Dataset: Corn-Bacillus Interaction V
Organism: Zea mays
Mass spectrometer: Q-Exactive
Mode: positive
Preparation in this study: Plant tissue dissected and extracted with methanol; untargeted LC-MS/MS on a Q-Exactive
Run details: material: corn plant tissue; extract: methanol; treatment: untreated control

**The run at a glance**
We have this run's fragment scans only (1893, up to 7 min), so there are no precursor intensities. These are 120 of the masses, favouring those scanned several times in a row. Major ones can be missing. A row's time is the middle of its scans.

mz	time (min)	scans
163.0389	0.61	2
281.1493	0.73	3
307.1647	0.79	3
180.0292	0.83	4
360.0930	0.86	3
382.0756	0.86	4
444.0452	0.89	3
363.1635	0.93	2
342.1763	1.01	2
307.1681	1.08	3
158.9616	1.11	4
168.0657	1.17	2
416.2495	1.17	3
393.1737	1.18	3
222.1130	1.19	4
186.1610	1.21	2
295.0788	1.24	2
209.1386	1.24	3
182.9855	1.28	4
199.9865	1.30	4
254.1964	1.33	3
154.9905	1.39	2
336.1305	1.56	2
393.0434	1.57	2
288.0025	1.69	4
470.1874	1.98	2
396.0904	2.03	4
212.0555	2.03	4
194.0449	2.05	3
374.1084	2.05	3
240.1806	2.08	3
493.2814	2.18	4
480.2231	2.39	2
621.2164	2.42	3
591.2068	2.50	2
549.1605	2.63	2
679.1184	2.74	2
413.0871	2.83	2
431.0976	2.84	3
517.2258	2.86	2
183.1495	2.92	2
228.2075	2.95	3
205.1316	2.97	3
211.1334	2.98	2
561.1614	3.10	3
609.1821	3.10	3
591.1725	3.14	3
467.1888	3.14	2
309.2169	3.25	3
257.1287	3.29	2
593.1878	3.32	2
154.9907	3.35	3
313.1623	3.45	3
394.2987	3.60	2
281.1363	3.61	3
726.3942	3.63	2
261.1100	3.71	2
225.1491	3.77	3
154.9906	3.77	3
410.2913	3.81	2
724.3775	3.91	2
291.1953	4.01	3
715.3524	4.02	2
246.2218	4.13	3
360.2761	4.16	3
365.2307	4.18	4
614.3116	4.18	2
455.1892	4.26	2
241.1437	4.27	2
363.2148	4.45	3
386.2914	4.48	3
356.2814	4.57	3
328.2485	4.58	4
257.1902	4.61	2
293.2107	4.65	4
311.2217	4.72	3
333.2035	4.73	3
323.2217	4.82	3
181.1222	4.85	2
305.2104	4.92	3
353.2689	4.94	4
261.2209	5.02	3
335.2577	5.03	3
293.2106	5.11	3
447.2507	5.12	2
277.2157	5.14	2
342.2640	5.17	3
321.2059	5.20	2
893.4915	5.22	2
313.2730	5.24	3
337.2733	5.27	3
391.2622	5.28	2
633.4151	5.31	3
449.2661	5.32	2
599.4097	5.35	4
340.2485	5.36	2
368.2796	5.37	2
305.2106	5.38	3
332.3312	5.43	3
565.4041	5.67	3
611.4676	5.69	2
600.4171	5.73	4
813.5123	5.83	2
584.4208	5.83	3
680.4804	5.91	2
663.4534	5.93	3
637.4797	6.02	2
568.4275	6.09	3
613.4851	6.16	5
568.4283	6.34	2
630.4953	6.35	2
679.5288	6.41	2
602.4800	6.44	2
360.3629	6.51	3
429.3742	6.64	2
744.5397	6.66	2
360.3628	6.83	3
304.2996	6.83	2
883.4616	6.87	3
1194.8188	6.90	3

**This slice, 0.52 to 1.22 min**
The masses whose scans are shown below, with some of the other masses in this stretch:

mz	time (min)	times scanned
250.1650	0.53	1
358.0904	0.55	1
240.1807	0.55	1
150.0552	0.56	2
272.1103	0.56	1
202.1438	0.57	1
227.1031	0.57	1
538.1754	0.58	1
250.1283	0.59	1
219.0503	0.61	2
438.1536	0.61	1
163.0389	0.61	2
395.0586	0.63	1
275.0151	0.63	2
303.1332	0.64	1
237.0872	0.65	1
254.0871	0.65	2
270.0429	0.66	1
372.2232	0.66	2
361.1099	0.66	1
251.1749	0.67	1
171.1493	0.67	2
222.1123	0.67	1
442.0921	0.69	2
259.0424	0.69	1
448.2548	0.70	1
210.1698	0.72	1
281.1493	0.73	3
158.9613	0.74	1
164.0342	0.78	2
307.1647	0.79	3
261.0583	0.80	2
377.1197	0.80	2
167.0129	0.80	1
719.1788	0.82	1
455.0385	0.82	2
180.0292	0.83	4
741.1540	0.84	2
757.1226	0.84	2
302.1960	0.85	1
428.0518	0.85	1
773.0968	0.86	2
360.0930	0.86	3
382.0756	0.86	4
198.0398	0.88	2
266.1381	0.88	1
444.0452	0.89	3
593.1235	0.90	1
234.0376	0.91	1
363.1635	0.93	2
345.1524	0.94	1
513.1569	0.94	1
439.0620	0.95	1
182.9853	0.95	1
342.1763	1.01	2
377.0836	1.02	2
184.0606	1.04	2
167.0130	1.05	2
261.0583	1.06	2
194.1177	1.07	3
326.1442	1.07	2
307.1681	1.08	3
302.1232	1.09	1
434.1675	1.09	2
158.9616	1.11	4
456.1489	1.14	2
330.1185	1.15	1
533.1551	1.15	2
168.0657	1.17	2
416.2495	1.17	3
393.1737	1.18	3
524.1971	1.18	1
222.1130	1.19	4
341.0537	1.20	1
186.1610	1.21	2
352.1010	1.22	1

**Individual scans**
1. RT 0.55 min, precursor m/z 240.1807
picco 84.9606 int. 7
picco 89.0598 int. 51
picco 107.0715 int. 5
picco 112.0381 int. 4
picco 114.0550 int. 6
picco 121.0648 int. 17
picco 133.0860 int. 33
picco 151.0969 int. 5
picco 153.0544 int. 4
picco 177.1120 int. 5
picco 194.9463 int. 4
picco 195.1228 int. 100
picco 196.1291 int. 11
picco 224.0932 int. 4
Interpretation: [M+NH4]+ of C10H22O5, probably 3,6,9,12-Tetraoxatetradecan-1-ol, CCOCCOCCOCCOCCO.
Structure candidates for C10H22O5 [M+NH4]+, most likely first:
- 3,6,9,12-Tetraoxatetradecan-1-ol, CCOCCOCCOCCOCCO 0.71
- none of these 0.29
Peak assignments:
- 89.0598: C4H9O2+
- 121.0648: C8H9O+
- 151.0969: C6H15O4+ (*OCCOCCOCCO)
- 177.1120: C8H17O4+
- 195.1228: C8H19O5+

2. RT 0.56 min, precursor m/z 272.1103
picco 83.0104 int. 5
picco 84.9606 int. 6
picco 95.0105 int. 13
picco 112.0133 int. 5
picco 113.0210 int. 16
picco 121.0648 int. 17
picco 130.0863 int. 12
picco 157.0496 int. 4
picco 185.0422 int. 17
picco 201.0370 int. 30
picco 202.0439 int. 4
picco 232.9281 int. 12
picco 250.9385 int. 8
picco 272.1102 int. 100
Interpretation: Ion formula probably C10H19NNaO6+. Another ion of the same compound would help confirm this.
Peak assignments:
- 83.0104: C2H4NaO2+
- 95.0105: C3H4NaO2+
- 113.0210: C3H6NaO3+
- 121.0648: C8H9O+
- 130.0863: C6H12NO2+
- 157.0496: C7H9O4+
- 185.0422: C6H10NaO5+
- 201.0370: C6H10NaO6+
- 272.1102: C10H19NNaO6+ (precursor)

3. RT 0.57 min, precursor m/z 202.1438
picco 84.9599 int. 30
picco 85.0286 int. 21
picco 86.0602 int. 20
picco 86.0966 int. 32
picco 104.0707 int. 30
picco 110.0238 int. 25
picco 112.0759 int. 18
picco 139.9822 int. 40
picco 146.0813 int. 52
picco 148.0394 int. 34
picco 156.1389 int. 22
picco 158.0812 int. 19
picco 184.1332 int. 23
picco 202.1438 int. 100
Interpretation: Ion formula C10H20NO3+; adduct and structure open.

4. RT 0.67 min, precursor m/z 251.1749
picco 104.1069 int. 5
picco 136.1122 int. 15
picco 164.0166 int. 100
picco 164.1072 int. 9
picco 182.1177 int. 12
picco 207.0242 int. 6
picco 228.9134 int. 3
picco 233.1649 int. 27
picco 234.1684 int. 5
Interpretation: Ion formula probably C14H23N2O2+. Some main peaks are unassigned, so the spectrum may be mixed.

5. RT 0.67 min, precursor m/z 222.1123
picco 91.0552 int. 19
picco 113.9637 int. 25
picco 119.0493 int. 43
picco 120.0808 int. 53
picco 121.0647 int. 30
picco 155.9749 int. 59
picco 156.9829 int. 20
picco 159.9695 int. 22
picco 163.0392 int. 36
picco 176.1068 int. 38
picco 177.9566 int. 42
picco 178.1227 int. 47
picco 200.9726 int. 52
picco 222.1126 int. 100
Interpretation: Ion C12H16NO3+, likely [M+H]+ of C12H15NO3; structure open.

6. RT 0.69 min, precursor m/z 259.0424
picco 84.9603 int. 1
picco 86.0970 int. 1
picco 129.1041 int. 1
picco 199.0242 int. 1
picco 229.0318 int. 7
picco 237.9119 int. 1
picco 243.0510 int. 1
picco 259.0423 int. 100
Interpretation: Losses from the precursor: CH2O to 229.0318.

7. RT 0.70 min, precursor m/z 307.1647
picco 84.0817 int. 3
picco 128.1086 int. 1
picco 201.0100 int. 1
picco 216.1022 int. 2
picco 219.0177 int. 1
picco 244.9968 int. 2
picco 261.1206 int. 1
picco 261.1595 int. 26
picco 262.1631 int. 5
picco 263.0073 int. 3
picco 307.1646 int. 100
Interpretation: Ion formula probably C16H23N2O4+. This scan alone may not settle the call.
Peak assignments:
- 84.0817: C5H10N+
- 216.1022: C13H14NO2+
- 261.1595: C15H21N2O2+
- 307.1646: C16H23N2O4+ (precursor)

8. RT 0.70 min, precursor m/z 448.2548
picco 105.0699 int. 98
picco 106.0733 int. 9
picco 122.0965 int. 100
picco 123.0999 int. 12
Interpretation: Small ions: 122.0965 C8H12N+, 105.0699 C8H9+.

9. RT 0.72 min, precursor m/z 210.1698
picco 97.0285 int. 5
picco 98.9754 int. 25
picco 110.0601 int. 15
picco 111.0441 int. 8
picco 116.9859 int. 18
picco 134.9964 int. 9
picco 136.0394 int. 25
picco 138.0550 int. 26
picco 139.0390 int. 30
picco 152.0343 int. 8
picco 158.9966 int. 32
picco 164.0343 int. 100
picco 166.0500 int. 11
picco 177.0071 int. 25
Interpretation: Unassigned.

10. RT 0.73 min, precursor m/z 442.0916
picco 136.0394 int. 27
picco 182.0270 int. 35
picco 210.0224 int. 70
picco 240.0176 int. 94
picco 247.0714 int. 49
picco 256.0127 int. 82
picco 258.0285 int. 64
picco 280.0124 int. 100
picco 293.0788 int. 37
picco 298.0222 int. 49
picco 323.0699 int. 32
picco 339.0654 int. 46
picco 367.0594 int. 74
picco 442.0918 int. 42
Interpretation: Losses from the precursor: C2H5NO2 to 367.0594. Ranked ion formulas (unconfirmed): C17H20N3O9S+, score 0.66. If right, neutral C17H19N3O9S, [M+H]+. Assuming C17H20N3O9S+: fragments: 367.0594 C15H15N2O7S+, 339.0654 C14H15N2O6S+, 323.0699 C14H15N2O5S+, 298.0222 C8H12NO9S+, 280.0124 C8H10NO8S+, 258.0285 C6H12NO8S+, 256.0127 C6H10NO8S+, 247.0714 C12H11N2O4+, 240.0176 C6H10NO7S+, 210.0224 C9H8NO3S+, 182.0270 C8H8NO2S+, 136.0394 C7H6NO2+.

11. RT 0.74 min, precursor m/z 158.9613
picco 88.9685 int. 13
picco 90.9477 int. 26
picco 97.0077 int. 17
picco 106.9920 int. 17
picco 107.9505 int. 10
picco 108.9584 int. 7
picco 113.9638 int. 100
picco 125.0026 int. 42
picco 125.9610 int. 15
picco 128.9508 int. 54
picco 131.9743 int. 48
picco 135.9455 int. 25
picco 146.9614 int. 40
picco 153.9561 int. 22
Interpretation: Likely salt cluster ion.

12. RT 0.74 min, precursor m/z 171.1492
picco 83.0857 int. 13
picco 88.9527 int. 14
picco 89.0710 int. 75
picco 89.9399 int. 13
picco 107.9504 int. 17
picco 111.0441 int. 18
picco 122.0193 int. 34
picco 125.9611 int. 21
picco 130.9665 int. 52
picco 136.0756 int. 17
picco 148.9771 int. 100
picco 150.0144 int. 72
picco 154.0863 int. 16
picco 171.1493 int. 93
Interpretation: Ion formula probably C9H19N2O+. The call may need more than this one scan. Some main peaks are unassigned, so the spectrum may be mixed.

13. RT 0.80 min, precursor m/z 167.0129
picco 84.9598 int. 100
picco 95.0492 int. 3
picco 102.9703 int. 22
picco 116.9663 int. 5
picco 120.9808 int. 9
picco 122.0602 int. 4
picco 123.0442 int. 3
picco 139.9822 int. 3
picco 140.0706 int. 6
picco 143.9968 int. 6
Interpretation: Likely inorganic or metal-containing ion.

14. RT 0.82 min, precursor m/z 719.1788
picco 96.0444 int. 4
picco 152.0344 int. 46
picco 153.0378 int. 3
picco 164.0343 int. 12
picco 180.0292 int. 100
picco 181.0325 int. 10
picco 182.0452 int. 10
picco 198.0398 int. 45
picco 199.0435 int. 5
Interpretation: Ion formula probably C28H35N2O20+.
Peak assignments:
- 152.0344: C7H6NO3+
- 164.0343: C8H6NO3+
- 180.0292: C8H6NO4+
- 182.0452: C8H8NO4+
- 198.0398: C8H8NO5+

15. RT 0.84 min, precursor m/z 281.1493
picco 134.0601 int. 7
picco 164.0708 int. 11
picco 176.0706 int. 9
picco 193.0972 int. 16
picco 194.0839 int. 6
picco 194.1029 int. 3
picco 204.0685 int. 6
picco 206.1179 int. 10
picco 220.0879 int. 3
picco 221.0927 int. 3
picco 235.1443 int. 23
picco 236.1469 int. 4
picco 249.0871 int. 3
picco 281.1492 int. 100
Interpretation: Ion formula probably C14H21N2O4+.
Structure candidates for C14H20N2O4 [M+H]+, most likely first:
- CC(C)NCC(=O)NC(Cc1ccc(O)cc1)C(=O)O 0.18
- none of these 0.82
Peak assignments:
- 134.0601: C8H8NO+
- 164.0708: C9H10NO2+
- 176.0706: C10H10NO2+
- 193.0972: C10H13N2O2+
- 194.0839: C13H10N2+•
- 206.1179: C12H16NO2+
- 221.0927: C11H13N2O3+
- 235.1443: C13H19N2O2+
- 281.1492: C14H21N2O4+ (precursor)

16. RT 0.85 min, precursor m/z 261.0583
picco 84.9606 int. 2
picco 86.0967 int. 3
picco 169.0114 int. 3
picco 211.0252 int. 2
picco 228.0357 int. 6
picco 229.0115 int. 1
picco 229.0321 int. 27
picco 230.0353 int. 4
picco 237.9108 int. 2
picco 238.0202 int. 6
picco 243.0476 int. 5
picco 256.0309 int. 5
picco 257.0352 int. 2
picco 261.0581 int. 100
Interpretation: Losses from the precursor: H2O to 243.0476, CH4O to 229.0321.

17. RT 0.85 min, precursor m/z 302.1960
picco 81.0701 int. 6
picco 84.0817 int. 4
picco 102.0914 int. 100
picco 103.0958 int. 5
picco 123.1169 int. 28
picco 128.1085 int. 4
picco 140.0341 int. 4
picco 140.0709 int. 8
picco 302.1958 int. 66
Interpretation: Tentatively CC1(C)CC(OC(=O)CCC(=O)O)CC(C)(C)N1CCO (C15H27NO5, [M+H]+).
Structure candidates for C15H27NO5 [M+H]+, most likely first:
- CC1(C)CC(OC(=O)CCC(=O)O)CC(C)(C)N1CCO 0.65
- CC1(C)CC(O)CC(C)(C)N1CCOC(=O)CCC(=O)O 0.05
- CCON1C(C)(C)CC(OC(=O)CCC(=O)O)CC1(C)C 0.04
- CC(O)N1C(C)(C)CC(OC(=O)CCC(=O)O)CC1(C)C 0.03
- none of these 0.23
Peak assignments:
- 81.0701: C6H9+
- 102.0914: C5H12NO+
- 123.1169: C9H15+
- 140.0341: C6H6NO3+
- 140.0709: C7H10NO2+
- 302.1958: C15H28NO5+ (precursor)

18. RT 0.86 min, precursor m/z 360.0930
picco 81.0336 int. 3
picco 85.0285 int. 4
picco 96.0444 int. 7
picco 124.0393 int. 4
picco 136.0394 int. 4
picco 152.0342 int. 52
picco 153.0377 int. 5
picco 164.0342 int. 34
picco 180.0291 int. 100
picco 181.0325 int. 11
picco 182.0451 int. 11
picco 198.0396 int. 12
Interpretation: Tentatively TRIBOA-glucoside, O=C1C(OC2OC(CO)C(O)C(O)C2O)Oc2cc(O)ccc2N1O or a related isomer (C14H17NO10, [M+H]+).
Peak assignments:
- 96.0444: C5H6NO+
- 136.0394: C7H6NO2+
- 152.0342: C7H6NO3+
- 164.0342: C8H6NO3+
- 180.0291: C8H6NO4+
- 182.0451: C8H8NO4+
- 198.0396: C8H8NO5+

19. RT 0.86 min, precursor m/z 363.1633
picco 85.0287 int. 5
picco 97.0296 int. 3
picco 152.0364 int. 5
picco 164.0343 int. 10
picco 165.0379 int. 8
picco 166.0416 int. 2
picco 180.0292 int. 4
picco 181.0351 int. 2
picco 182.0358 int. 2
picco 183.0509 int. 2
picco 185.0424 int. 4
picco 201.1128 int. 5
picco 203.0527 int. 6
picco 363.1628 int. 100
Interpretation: Small ions: 85.0287 C4H5O2+.

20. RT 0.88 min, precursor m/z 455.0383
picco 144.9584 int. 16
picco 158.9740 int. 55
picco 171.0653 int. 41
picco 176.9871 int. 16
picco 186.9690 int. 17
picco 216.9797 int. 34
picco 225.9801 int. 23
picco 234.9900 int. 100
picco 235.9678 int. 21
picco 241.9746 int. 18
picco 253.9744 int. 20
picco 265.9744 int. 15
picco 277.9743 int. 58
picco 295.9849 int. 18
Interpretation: Likely inorganic or metal-containing ion.

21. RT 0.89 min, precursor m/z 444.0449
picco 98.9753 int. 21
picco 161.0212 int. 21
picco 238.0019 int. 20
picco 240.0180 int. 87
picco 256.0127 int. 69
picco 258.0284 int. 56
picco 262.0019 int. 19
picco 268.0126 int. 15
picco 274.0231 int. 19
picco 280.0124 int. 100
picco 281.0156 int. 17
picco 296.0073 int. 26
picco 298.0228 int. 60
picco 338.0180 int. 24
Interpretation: Likely metal adduct ion.

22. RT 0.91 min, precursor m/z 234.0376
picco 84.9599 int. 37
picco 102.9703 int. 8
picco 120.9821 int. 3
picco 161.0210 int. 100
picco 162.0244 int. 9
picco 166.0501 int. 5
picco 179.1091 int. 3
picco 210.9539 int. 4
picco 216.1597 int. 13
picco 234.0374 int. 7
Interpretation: [M+Na]+ of C9H9NO5, probably DIMBOA, COc1ccc2c(c1)OC(O)C(=O)N2O. Class: Benzoxazines. Another ion of the same compound would help confirm this.
Peak assignments:
- 161.0210: C7H6NaO3+
- 166.0501: C8H8NO3+
- 234.0374: C9H9NNaO5+ (precursor)

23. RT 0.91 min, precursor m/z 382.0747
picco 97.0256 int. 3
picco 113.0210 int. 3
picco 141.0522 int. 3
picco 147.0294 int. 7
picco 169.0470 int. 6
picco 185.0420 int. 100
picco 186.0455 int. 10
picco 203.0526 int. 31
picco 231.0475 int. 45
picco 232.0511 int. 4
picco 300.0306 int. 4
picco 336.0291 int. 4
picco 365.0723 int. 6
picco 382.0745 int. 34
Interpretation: Comes out with scan 18, and the two masses fit one molecule, C14H17NO10, as [M+H]+ there and [M+Na]+ here. The ion is then C14H17NNaO10+.
Peak assignments:
- 147.0294: C5H7O5+
- 169.0470: C6H10NaO4+
- 185.0420: C6H10NaO5+
- 203.0526: C6H12NaO6+
- 231.0475: C7H12NaO7+
- 382.0745: C14H17NNaO10+ (precursor)

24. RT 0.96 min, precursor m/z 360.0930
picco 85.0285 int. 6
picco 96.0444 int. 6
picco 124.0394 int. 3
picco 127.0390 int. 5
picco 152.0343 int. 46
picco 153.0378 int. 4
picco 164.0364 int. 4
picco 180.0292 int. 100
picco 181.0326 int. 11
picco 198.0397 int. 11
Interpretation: Tentatively TRIBOA-glucoside, O=C1C(OC2OC(CO)C(O)C(O)C2O)Oc2cc(O)ccc2N1O or a related isomer (C14H17NO10, [M+H]+).
Peak assignments:
- 85.0285: C4H5O2+
- 96.0444: C5H6NO+
- 127.0390: C6H7O3+
- 152.0343: C7H6NO3+
- 180.0292: C8H6NO4+
- 198.0397: C8H8NO5+

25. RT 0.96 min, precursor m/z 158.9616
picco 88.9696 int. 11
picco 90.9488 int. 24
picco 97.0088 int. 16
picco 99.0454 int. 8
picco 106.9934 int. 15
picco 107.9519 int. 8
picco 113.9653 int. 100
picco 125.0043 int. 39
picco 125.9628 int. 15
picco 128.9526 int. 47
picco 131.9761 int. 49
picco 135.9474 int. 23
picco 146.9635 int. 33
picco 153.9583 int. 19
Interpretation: Likely salt cluster ion.

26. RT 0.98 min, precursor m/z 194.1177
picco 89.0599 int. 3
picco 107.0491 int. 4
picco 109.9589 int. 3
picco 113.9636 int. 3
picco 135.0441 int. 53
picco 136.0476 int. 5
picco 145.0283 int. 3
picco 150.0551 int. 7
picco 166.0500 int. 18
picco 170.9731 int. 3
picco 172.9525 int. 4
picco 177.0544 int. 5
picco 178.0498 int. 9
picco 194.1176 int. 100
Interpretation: Ion C11H16NO2+, likely [M+H]+ of C11H15NO2; structure open.
Peak assignments:
- 107.0491: C7H7O+
- 135.0441: C8H7O2+
- 150.0551: C8H8NO2+
- 194.1176: C11H16NO2+ (precursor)

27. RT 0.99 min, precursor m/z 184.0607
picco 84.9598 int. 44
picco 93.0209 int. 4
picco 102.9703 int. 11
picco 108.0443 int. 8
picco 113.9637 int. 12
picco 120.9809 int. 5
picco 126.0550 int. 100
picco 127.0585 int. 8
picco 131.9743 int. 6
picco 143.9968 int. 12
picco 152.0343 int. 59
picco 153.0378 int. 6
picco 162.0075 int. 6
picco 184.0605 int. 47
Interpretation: Ion C8H10NO4+, likely [M+H]+ of C8H9NO4; structure open.
Peak assignments:
- 108.0443: C6H6NO+
- 126.0550: C6H8NO2+
- 152.0343: C7H6NO3+
- 184.0605: C8H10NO4+ (precursor)

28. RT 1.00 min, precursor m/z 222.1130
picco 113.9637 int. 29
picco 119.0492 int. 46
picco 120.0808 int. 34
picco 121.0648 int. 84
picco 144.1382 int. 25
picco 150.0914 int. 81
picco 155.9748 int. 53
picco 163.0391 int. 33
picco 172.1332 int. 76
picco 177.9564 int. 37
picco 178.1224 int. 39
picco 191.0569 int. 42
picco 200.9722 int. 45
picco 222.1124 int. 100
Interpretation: Ion C12H16NO3+, likely [M+H]+ of C12H15NO3; structure open.

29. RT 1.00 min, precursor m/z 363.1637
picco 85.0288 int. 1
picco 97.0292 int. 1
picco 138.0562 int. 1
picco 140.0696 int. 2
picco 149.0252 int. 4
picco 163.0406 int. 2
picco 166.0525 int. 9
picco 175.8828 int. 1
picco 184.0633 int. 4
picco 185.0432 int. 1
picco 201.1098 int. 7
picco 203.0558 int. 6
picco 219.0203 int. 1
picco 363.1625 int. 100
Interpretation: Losses from the precursor: C6H10O5 to 201.1098. Small ions: 97.0292 C5H5O2+, 85.0288 C4H5O2+.

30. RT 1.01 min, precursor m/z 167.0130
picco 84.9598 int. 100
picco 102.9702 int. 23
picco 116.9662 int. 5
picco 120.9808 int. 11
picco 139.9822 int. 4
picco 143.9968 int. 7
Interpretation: Likely inorganic or metal-containing ion.

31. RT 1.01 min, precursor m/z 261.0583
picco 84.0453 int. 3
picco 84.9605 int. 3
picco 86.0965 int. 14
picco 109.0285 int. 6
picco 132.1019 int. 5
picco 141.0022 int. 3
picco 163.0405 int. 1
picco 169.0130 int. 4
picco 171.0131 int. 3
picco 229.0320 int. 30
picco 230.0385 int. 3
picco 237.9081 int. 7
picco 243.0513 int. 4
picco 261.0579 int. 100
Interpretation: Losses from the precursor: CH4O to 229.0320. Small ions: 109.0285 C6H5O2+.

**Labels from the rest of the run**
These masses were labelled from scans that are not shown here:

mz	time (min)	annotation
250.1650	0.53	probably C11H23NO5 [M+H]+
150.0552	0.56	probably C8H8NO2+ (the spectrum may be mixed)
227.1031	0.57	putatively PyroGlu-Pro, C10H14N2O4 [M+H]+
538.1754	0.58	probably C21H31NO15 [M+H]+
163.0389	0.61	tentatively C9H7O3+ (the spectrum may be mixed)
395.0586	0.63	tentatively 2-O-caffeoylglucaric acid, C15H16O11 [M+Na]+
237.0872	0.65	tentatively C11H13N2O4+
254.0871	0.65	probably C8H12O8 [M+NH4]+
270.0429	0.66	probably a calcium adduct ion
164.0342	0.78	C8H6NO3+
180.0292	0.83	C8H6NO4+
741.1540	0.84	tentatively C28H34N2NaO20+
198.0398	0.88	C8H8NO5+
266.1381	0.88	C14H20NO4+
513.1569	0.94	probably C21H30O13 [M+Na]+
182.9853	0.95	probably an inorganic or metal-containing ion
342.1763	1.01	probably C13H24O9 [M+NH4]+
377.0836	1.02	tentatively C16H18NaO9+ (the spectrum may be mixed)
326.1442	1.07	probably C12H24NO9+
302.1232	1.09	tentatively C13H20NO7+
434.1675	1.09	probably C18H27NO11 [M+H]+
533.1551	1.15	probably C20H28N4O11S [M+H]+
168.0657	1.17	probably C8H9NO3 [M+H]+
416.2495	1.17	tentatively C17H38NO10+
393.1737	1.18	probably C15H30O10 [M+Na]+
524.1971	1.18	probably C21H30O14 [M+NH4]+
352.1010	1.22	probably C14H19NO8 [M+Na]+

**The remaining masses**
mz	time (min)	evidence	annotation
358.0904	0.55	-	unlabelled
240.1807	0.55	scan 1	likely 3,6,9,12-Tetraoxatetradecan-1-ol, C10H22O5 [M+NH4]+, usually a lab contaminant
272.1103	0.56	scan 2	tentatively C10H19NNaO6+
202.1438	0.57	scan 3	probably C10H20NO3+
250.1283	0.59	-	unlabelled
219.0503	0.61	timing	probably [M+H-H2O]+ of the molecule that gives 254.0871 (C8H12O8)
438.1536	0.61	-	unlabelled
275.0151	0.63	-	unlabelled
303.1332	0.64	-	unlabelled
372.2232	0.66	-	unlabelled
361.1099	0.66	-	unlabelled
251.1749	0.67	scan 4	tentatively C14H23N2O2+ (the spectrum may be mixed)
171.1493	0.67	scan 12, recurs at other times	tentatively C9H19N2O+ (the spectrum may be mixed) (perhaps background, or a peak's tail)
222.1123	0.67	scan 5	probably C12H15NO3 [M+H]+
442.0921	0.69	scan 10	unlabelled
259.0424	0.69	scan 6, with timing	probably [M+Na]+ of the molecule that gives 254.0871 (C8H12O8)
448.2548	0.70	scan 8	unlabelled
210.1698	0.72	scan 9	unlabelled
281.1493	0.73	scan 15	tentatively C14H21N2O4+
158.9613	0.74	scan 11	probably a salt cluster ion
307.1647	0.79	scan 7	tentatively C16H23N2O4+
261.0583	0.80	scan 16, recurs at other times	unlabelled (perhaps background, or a peak's tail)
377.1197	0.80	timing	probably [M+NH4]+ of the molecule that gives 360.0930 (tentatively TRIBOA-glucoside or an isomer)
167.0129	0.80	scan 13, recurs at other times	probably an inorganic or metal-containing ion (perhaps background, or a peak's tail)
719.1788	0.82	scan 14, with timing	probably [2M+H]+ of the molecule that gives 360.0930 (tentatively TRIBOA-glucoside or an isomer)
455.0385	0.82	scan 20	probably an inorganic or metal-containing ion
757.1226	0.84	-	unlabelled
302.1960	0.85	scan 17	tentatively CC1(C)CC(OC(=O)CCC(=O)O)CC(C)(C)N1CCO, C15H27NO5 [M+H]+, usually a lab contaminant
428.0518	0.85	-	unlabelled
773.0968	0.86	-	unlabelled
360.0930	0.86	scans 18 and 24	tentatively TRIBOA-glucoside or an isomer, C14H17NO10 [M+H]+
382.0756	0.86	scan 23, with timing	probably [M+Na]+ of the molecule that gives 360.0930 (tentatively TRIBOA-glucoside or an isomer)
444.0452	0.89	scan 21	probably a metal adduct ion
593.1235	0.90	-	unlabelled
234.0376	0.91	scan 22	likely DIMBOA, C9H9NO5 [M+Na]+
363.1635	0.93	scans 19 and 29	unlabelled
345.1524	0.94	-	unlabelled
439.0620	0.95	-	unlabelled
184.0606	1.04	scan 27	probably C8H9NO4 [M+H]+
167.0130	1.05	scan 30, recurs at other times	probably an inorganic or metal-containing ion (perhaps background, or a peak's tail)
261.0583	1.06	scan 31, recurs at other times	unlabelled (perhaps background, or a peak's tail)
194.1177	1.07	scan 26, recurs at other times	probably C11H15NO2 [M+H]+ (perhaps background, or a peak's tail)
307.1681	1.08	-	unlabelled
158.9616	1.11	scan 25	probably a salt cluster ion
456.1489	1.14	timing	probably [M+Na]+ of the molecule that gives 434.1675 (C18H27NO11)
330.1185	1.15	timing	probably [M+H]+ of the molecule that gives 352.1010 (C14H19NO8)
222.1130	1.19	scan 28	probably C12H15NO3 [M+H]+
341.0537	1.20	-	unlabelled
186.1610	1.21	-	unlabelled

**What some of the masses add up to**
- At 0.65 min, 3 masses probably come from one molecule, C8H12O8: 254.0871 [M+NH4]+, 259.0424 [M+Na]+ and 219.0503 [M+H-H2O]+.
- At 0.86 min, 4 masses probably come from one molecule, tentatively TRIBOA-glucoside or an isomer (C14H17NO10): 360.0930 [M+H]+, 382.0756 [M+Na]+, 377.1197 [M+NH4]+ and 719.1788 [2M+H]+.
- At 1.09 min, 2 masses probably come from one molecule, C18H27NO11: 434.1675 [M+H]+ and 456.1489 [M+Na]+.
- At 1.22 min, 2 masses probably come from one molecule, C14H19NO8: 352.1010 [M+Na]+ and 330.1185 [M+H]+.